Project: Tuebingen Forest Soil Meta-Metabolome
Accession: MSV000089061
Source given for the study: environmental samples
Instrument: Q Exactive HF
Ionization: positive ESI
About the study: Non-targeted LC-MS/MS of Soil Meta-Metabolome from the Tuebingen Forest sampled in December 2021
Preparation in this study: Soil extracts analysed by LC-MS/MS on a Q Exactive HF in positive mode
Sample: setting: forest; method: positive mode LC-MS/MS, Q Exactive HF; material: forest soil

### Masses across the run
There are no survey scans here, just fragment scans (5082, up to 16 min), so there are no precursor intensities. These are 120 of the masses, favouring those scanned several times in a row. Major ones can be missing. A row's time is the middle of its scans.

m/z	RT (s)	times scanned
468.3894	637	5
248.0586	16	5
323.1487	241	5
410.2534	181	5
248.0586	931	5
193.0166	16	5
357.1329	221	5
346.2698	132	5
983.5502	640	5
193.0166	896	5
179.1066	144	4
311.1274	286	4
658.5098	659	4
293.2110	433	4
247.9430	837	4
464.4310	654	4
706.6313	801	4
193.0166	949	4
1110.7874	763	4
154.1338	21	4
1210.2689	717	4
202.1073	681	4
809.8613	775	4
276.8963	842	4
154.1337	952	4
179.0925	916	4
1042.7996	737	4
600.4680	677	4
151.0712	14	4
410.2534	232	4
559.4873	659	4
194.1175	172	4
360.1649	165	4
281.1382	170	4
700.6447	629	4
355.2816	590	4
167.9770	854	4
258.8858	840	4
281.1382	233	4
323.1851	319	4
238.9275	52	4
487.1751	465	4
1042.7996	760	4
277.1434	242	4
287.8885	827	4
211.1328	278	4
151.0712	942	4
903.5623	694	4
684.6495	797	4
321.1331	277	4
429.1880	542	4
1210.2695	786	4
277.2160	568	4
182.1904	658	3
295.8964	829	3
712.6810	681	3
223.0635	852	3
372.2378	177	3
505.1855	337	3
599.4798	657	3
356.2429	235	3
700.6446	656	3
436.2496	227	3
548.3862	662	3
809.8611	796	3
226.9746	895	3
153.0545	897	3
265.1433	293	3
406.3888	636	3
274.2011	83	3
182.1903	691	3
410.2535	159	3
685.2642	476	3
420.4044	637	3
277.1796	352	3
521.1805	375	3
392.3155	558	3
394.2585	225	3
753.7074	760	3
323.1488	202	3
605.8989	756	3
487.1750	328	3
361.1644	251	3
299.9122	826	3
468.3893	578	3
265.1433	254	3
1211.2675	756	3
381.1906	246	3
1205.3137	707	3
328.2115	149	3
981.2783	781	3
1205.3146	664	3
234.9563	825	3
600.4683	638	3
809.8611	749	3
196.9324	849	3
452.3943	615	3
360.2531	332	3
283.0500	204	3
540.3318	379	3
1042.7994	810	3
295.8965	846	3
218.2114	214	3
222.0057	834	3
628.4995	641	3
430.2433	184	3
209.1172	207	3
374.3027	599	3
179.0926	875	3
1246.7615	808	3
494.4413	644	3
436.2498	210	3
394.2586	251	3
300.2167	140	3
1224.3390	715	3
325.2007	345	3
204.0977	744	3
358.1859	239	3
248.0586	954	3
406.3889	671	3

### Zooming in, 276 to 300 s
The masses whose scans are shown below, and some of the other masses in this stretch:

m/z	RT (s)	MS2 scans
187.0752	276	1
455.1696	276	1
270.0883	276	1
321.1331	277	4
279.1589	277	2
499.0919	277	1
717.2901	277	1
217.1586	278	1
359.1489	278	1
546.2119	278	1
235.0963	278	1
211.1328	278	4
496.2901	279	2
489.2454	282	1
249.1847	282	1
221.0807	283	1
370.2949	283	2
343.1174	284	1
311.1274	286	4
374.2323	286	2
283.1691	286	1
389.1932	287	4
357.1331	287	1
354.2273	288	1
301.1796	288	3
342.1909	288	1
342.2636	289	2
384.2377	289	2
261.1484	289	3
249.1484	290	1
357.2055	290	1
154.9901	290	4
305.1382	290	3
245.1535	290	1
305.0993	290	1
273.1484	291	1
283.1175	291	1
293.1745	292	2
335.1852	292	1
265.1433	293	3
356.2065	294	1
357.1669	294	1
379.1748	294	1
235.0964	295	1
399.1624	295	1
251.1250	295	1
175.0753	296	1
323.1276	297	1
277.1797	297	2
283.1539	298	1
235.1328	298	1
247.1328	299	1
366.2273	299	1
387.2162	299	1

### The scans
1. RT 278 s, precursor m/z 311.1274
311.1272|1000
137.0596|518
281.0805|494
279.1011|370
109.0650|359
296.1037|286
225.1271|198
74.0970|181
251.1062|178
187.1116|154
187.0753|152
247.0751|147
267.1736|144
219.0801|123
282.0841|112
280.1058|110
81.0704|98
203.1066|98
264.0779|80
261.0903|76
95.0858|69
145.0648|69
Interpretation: C19H19O4+; most likely C19H18O4 as [M+H]+. No structure assigned. Confidence 0.77.
Peak assignments: 311.1272: C19H19O4+ (precursor) | 281.0805: C17H13O4+ | 279.1011: C18H15O3+ | 264.0779: C17H12O3+• | 251.1062: C17H15O2+ | 247.0751: C17H11O2+ | 225.1271: C16H17O+ | 219.0801: C16H11O+ | 203.1066: C13H15O2+ | 187.1116: C13H15O+ | 187.0753: C12H11O2+ | 145.0648: C10H9O+ | 137.0596: C8H9O2+ | 109.0650: C7H9O+ | 95.0858: C7H11+ | 81.0704: C6H9+

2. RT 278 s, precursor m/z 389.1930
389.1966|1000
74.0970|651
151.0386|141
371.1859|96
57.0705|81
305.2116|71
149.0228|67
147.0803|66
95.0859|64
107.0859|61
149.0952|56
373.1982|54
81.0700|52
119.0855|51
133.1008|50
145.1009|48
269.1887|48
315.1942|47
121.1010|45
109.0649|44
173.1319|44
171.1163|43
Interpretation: Low-mass fragments fit 119.0855 C9H11+, 109.0649 C7H9O+, 107.0859 C8H11+, 95.0859 C7H11+, 81.0700 C6H9+, 74.0970 C4H12N+. No formula scored well. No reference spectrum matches.

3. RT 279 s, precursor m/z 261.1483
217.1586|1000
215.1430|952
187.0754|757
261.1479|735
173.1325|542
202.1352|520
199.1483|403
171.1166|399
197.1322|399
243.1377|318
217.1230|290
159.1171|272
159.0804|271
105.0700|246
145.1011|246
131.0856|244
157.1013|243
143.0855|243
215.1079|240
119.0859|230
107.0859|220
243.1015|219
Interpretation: Ion formula C16H21O3+; adduct and structure open. Confidence 1.00.
Peak assignments: 261.1479: C16H21O3+ (precursor) | 243.1377: C16H19O2+ | 217.1586: C15H21O+ | 217.1230: C14H17O2+ | 215.1430: C15H19O+ | 215.1079: C14H15O2+ | 202.1352: C14H18O+• | 199.1483: C15H19+ | 197.1322: C15H17+ | 187.0754: C12H11O2+ | 173.1325: C13H17+ | 171.1166: C13H15+ | 159.0804: C11H11O+ | 157.1013: C12H13+ | 143.0855: C11H11+ | 119.0859: C9H11+ | 107.0859: C8H11+ | 105.0700: C8H9+

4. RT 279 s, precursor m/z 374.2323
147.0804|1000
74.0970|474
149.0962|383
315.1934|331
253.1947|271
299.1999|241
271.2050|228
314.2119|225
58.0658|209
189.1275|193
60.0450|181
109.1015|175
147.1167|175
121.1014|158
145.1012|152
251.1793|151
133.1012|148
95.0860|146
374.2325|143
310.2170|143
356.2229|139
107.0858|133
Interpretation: C22H32NO4+; most likely C22H31NO4 as [M+H]+. No structure assigned. Confidence 0.93.
Peak assignments: 374.2325: C22H32NO4+ (precursor) | 356.2229: C22H30NO3+ | 314.2119: C20H28NO2+ | 310.2170: C21H28NO+ | 253.1947: C19H25+ | 251.1793: C19H23+ | 189.1275: C13H17O+ | 109.1015: C8H13+ | 107.0858: C8H11+ | 95.0860: C7H11+ | 74.0970: C4H12N+ | 60.0450: C2H6NO+ | 58.0658: C3H8N+

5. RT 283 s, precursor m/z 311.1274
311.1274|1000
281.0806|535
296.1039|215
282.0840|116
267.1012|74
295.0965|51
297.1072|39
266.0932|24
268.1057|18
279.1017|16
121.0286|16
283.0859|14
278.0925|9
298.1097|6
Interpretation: C19H19O4+; most likely C19H18O4 as [M+H]+. No structure assigned. Confidence 0.99.
Peak assignments: 311.1274: C19H19O4+ (precursor) | 296.1039: C18H16O4+• | 295.0965: C18H15O4+ | 281.0806: C17H13O4+ | 267.1012: C17H15O3+

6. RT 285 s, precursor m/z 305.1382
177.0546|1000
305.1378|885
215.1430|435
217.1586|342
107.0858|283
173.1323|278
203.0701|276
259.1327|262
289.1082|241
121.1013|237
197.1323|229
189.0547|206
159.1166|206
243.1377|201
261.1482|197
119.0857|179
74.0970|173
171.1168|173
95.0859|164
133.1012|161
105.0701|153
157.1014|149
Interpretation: Ion formula C17H21O5+; adduct and structure open. Confidence 0.99.
Peak assignments: 305.1378: C17H21O5+ (precursor) | 289.1082: C16H17O5+ | 261.1482: C16H21O3+ | 259.1327: C16H19O3+ | 243.1377: C16H19O2+ | 217.1586: C15H21O+ | 215.1430: C15H19O+ | 203.0701: C12H11O3+ | 197.1323: C15H17+ | 189.0547: C11H9O3+ | 177.0546: C10H9O3+ | 173.1323: C13H17+ | 171.1168: C13H15+ | 157.1014: C12H13+ | 119.0857: C9H11+ | 107.0858: C8H11+ | 105.0701: C8H9+ | 95.0859: C7H11+

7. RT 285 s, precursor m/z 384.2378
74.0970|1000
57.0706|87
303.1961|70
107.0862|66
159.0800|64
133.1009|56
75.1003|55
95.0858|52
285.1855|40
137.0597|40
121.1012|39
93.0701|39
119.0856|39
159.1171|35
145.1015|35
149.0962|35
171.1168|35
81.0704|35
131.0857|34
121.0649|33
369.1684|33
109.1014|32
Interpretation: Ion formula C20H34NO6+; adduct and structure open. Confidence 0.98.
Peak assignments: 303.1961: C19H27O3+ | 285.1855: C19H25O2+ | 159.0800: C11H11O+ | 107.0862: C8H11+ | 95.0858: C7H11+ | 57.0706: C4H9+

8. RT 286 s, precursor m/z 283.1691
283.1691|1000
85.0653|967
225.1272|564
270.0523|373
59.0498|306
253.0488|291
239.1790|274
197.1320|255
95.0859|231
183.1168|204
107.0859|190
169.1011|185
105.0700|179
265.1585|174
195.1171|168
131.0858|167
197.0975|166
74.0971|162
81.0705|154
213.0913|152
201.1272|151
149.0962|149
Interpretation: Ion formula C19H23O2+; adduct and structure open. Confidence 1.00.
Peak assignments: 283.1691: C19H23O2+ (precursor) | 265.1585: C19H21O+ | 239.1790: C18H23+ | 225.1272: C16H17O+ | 213.0913: C14H13O2+ | 201.1272: C14H17O+ | 197.1320: C15H17+ | 195.1171: C15H15+ | 183.1168: C14H15+ | 169.1011: C13H13+ | 107.0859: C8H11+ | 105.0700: C8H9+ | 95.0859: C7H11+ | 85.0653: C5H9O+ | 81.0705: C6H9+ | 59.0498: C3H7O+

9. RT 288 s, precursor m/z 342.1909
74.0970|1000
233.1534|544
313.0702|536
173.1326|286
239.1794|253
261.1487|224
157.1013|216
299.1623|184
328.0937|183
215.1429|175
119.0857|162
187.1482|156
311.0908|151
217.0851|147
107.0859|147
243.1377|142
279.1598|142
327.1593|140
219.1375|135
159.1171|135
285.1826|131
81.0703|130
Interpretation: Ion formula C17H28NO6+; adduct and structure open. Confidence 0.94.
Peak assignments: 279.1598: C16H23O4+ | 261.1487: C16H21O3+ | 243.1377: C16H19O2+ | 233.1534: C15H21O2+ | 219.1375: C14H19O2+ | 215.1429: C15H19O+ | 187.1482: C14H19+ | 173.1326: C13H17+ | 157.1013: C12H13+ | 119.0857: C9H11+ | 107.0859: C8H11+ | 81.0703: C6H9+

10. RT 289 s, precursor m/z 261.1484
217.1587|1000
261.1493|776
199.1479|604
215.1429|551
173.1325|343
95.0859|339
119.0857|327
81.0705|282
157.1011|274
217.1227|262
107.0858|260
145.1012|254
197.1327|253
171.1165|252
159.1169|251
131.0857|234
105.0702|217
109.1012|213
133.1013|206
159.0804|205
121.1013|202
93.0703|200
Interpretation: Ion formula C16H21O3+; adduct and structure open. Confidence 1.00.
Peak assignments: 261.1493: C16H21O3+ (precursor) | 217.1587: C15H21O+ | 217.1227: C14H17O2+ | 215.1429: C15H19O+ | 199.1479: C15H19+ | 197.1327: C15H17+ | 173.1325: C13H17+ | 171.1165: C13H15+ | 159.0804: C11H11O+ | 157.1011: C12H13+ | 119.0857: C9H11+ | 109.1012: C8H13+ | 107.0858: C8H11+ | 105.0702: C8H9+ | 95.0859: C7H11+ | 93.0703: C7H9+ | 81.0705: C6H9+

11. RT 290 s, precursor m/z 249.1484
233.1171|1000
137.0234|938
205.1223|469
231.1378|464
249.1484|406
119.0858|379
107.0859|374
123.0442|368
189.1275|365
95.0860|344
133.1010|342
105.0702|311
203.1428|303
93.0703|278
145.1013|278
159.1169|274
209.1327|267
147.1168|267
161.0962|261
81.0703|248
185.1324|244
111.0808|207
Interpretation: Ion formula C15H21O3+; adduct and structure open. Confidence 1.00.
Peak assignments: 249.1484: C15H21O3+ (precursor) | 233.1171: C14H17O3+ | 231.1378: C15H19O2+ | 205.1223: C13H17O2+ | 203.1428: C14H19O+ | 189.1275: C13H17O+ | 185.1324: C14H17+ | 161.0962: C11H13O+ | 137.0234: C7H5O3+ | 123.0442: C7H7O2+ | 119.0858: C9H11+ | 111.0808: C7H11O+ | 107.0859: C8H11+ | 105.0702: C8H9+ | 95.0860: C7H11+ | 93.0703: C7H9+ | 81.0703: C6H9+

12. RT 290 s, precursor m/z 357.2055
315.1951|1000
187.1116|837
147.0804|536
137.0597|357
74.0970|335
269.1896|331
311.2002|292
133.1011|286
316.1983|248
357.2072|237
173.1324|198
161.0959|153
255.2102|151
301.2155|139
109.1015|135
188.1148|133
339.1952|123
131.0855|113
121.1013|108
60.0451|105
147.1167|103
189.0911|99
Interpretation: Ion formula C22H29O4+; adduct and structure open. Confidence 0.96. Class: Prenol lipids.
Peak assignments: 357.2072: C22H29O4+ (precursor) | 339.1952: C22H27O3+ | 315.1951: C20H27O3+ | 311.2002: C21H27O2+ | 269.1896: C19H25O+ | 255.2102: C19H27+ | 189.0911: C12H13O2+ | 187.1116: C13H15O+ | 173.1324: C13H17+ | 161.0959: C11H13O+ | 137.0597: C8H9O2+ | 109.1015: C8H13+

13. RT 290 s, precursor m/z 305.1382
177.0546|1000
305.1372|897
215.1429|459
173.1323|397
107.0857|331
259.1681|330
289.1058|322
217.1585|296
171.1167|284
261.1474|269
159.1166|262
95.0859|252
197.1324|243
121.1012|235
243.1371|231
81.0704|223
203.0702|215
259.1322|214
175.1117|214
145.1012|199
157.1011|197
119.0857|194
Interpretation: Ion formula C17H21O5+; adduct and structure open. Confidence 0.99.
Peak assignments: 305.1372: C17H21O5+ (precursor) | 217.1585: C15H21O+ | 215.1429: C15H19O+ | 203.0702: C12H11O3+ | 197.1324: C15H17+ | 177.0546: C10H9O3+ | 175.1117: C12H15O+ | 173.1323: C13H17+ | 171.1167: C13H15+ | 157.1011: C12H13+ | 119.0857: C9H11+ | 107.0857: C8H11+ | 95.0859: C7H11+ | 81.0704: C6H9+

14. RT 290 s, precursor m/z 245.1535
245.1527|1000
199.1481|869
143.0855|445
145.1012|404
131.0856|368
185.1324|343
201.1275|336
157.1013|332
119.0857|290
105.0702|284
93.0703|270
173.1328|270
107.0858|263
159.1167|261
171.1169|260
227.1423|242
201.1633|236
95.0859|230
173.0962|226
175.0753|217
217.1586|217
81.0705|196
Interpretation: Ion formula C16H21O2+; adduct and structure open. Confidence 1.00.
Peak assignments: 245.1527: C16H21O2+ (precursor) | 217.1586: C15H21O+ | 201.1633: C15H21+ | 201.1275: C14H17O+ | 199.1481: C15H19+ | 185.1324: C14H17+ | 175.0753: C11H11O2+ | 173.1328: C13H17+ | 173.0962: C12H13O+ | 171.1169: C13H15+ | 157.1013: C12H13+ | 143.0855: C11H11+ | 119.0857: C9H11+ | 107.0858: C8H11+ | 105.0702: C8H9+ | 95.0859: C7H11+ | 93.0703: C7H9+ | 81.0705: C6H9+

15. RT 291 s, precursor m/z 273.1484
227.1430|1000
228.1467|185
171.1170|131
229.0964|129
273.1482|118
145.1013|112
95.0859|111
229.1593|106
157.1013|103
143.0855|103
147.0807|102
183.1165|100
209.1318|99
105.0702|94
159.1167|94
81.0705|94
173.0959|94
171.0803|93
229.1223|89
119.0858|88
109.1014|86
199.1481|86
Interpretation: Ion formula C17H21O3+; adduct and structure open. Confidence 1.00.
Peak assignments: 273.1482: C17H21O3+ (precursor) | 229.1593: C16H21O+ | 229.1223: C15H17O2+ | 227.1430: C16H19O+ | 199.1481: C15H19+ | 183.1165: C14H15+ | 173.0959: C12H13O+ | 171.1170: C13H15+ | 171.0803: C12H11O+ | 157.1013: C12H13+ | 143.0855: C11H11+ | 119.0858: C9H11+ | 109.1014: C8H13+ | 105.0702: C8H9+ | 95.0859: C7H11+ | 81.0705: C6H9+

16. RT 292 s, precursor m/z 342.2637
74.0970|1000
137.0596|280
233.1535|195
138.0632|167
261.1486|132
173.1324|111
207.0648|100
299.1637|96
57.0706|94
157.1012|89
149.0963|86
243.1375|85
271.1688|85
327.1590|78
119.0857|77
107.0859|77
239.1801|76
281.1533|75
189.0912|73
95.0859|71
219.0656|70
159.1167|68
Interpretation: Tentative composition C19H36NO4+. Confidence 0.79.
Peak assignments: 239.1801: C18H23+ | 173.1324: C13H17+ | 157.1012: C12H13+ | 137.0596: C8H9O2+ | 119.0857: C9H11+ | 107.0859: C8H11+ | 95.0859: C7H11+ | 57.0706: C4H9+

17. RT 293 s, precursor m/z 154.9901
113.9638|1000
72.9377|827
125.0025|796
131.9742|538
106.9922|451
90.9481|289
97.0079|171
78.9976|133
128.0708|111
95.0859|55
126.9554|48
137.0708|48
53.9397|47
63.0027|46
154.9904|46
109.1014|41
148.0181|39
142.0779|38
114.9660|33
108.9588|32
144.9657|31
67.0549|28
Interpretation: Likely iron adduct ion: FeC4H7N2O+. Confidence 0.90.

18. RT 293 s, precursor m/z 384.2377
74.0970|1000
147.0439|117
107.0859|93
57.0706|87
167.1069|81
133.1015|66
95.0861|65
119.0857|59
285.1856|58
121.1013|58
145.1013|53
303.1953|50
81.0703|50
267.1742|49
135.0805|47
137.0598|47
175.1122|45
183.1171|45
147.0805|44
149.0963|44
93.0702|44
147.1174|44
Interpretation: Ion formula C20H34NO6+; adduct and structure open. Confidence 0.98.
Peak assignments: 303.1953: C19H27O3+ | 285.1856: C19H25O2+ | 267.1742: C19H23O+ | 183.1171: C14H15+ | 175.1122: C12H15O+ | 167.1069: C10H15O2+ | 147.0439: C9H7O2+ | 137.0598: C8H9O2+ | 135.0805: C9H11O+ | 119.0857: C9H11+ | 107.0859: C8H11+ | 95.0861: C7H11+ | 93.0702: C7H9+ | 81.0703: C6H9+ | 57.0706: C4H9+

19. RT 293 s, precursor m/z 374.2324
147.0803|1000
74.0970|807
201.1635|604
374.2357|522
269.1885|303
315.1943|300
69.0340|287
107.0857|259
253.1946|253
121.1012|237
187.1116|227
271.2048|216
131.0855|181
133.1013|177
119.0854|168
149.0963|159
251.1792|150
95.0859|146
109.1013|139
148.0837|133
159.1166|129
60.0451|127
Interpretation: Candidate ion formulas, none certain: C22H32NO4+ 0.77. If C22H32NO4+: assigned ions: 253.1946 C19H25+, 251.1792 C19H23+, 201.1635 C15H21+, 187.1116 C13H15O+, 119.0854 C9H11+, 109.1013 C8H13+, 107.0857 C8H11+, 95.0859 C7H11+, 74.0970 C4H12N+, 69.0340 C4H5O+, 60.0451 C2H6NO+. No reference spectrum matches.

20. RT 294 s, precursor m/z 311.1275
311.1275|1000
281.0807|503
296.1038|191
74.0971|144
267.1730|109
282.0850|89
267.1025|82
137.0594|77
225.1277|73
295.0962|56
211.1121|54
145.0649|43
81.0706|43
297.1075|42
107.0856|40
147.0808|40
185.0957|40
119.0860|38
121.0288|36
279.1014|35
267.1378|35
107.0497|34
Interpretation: C19H19O4+; most likely C19H18O4 as [M+H]+. No structure assigned. Confidence 0.82.
Peak assignments: 311.1275: C19H19O4+ (precursor) | 295.0962: C18H15O4+ | 281.0807: C17H13O4+ | 279.1014: C18H15O3+ | 267.1378: C18H19O2+ | 267.1025: C17H15O3+ | 225.1277: C16H17O+ | 211.1121: C15H15O+ | 185.0957: C13H13O+ | 145.0649: C10H9O+ | 137.0594: C8H9O2+ | 121.0288: C7H5O2+ | 119.0860: C9H11+ | 107.0856: C8H11+ | 107.0497: C7H7O+ | 81.0706: C6H9+

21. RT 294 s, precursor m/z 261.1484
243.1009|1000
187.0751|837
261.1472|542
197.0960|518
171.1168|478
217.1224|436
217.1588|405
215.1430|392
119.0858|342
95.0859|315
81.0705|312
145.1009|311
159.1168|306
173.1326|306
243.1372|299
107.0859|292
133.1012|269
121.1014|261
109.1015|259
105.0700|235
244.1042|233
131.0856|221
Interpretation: Ion formula C16H21O3+; adduct and structure open. Confidence 0.99.
Peak assignments: 261.1472: C16H21O3+ (precursor) | 217.1588: C15H21O+ | 217.1224: C14H17O2+ | 215.1430: C15H19O+ | 197.0960: C14H13O+ | 187.0751: C12H11O2+ | 173.1326: C13H17+ | 171.1168: C13H15+ | 119.0858: C9H11+ | 109.1015: C8H13+ | 107.0859: C8H11+ | 105.0700: C8H9+ | 95.0859: C7H11+ | 81.0705: C6H9+

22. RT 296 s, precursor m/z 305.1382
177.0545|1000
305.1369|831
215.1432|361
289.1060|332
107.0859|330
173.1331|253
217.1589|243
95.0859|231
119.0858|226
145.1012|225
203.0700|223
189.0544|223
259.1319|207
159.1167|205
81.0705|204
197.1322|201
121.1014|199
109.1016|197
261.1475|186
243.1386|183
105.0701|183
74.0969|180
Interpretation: Low-mass fragments fit 173.1331 C13H17+, 119.0858 C9H11+, 109.1016 C8H13+, 107.0859 C8H11+, 105.0701 C8H9+, 95.0859 C7H11+, 81.0705 C6H9+, 74.0969 C4H12N+. No formula scored well. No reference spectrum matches.

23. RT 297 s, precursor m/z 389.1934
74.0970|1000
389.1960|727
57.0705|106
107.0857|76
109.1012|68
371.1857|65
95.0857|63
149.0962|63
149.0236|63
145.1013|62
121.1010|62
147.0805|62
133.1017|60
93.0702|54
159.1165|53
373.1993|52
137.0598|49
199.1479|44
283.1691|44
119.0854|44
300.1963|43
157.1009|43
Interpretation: C20H30NaO6+; most likely C20H30O6 as [M+Na]+. No structure assigned. Some main peaks are unassigned, so the spectrum may be mixed.

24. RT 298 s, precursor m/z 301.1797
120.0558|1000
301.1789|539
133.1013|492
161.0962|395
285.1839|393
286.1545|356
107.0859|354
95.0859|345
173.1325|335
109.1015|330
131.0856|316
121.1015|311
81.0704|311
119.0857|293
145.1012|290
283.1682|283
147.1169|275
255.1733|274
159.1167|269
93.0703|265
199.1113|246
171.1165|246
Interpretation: Ion formula C19H25O3+; adduct and structure open. Confidence 1.00.
Peak assignments: 301.1789: C19H25O3+ (precursor) | 199.1113: C14H15O+ | 173.1325: C13H17+ | 171.1165: C13H15+ | 161.0962: C11H13O+ | 119.0857: C9H11+ | 109.1015: C8H13+ | 107.0859: C8H11+ | 95.0859: C7H11+ | 93.0703: C7H9+ | 81.0704: C6H9+

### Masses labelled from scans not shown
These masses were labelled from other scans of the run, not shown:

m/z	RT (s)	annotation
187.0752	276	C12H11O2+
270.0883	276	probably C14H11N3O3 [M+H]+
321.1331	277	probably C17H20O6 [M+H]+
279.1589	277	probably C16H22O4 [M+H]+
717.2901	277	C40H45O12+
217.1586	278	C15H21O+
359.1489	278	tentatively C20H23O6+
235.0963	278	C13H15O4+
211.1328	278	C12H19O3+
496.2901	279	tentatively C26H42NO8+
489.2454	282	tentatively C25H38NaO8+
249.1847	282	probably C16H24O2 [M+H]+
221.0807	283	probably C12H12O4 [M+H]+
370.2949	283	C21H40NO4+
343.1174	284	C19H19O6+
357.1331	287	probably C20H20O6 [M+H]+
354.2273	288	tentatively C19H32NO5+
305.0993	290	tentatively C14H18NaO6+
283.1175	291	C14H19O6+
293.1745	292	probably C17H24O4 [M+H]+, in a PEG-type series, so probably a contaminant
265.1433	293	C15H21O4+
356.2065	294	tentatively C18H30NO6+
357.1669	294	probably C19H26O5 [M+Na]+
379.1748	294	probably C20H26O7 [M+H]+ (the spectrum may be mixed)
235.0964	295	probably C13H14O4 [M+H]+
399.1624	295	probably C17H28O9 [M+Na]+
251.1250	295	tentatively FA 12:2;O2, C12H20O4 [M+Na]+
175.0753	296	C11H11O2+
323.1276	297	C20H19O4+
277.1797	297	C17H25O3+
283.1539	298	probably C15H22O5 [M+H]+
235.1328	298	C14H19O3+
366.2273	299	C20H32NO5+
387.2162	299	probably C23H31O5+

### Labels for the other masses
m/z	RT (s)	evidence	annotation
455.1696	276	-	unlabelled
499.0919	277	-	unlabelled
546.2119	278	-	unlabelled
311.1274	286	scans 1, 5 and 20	probably C19H18O4 [M+H]+
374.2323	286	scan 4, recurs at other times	probably C22H31NO4 [M+H]+ (perhaps background, or a peak's tail)
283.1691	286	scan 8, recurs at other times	C19H23O2+ (perhaps background, or a peak's tail)
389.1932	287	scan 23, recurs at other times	probably C20H30O6 [M+Na]+ (the spectrum may be mixed) (perhaps background, or a peak's tail)
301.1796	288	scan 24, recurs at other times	C19H25O3+ (perhaps background, or a peak's tail)
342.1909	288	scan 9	C17H28NO6+
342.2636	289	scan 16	tentatively C19H36NO4+
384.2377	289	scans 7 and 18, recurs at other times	C20H34NO6+ (perhaps background, or a peak's tail)
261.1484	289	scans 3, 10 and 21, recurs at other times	C16H21O3+ (perhaps background, or a peak's tail)
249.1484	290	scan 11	C15H21O3+, in a PEG-type series, so probably a contaminant
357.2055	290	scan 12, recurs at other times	C22H29O4+ (perhaps background, or a peak's tail)
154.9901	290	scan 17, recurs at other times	probably an iron adduct ion (perhaps background, or a peak's tail)
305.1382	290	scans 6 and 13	C17H21O5+
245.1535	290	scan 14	C16H21O2+
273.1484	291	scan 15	C17H21O3+
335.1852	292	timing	probably [M+H]+ of the molecule that gives 357.1669 (C19H26O5)
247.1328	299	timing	probably [M+H-2H2O]+ of the molecule that gives 283.1539 (C15H22O5)

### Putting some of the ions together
- At 294 s, 2 masses probably come from one molecule, C19H26O5: 357.1669 [M+Na]+ and 335.1852 [M+H]+.
- At 298 s, 2 masses probably come from one molecule, C15H22O5: 283.1539 [M+H]+ and 247.1328 [M+H-2H2O]+.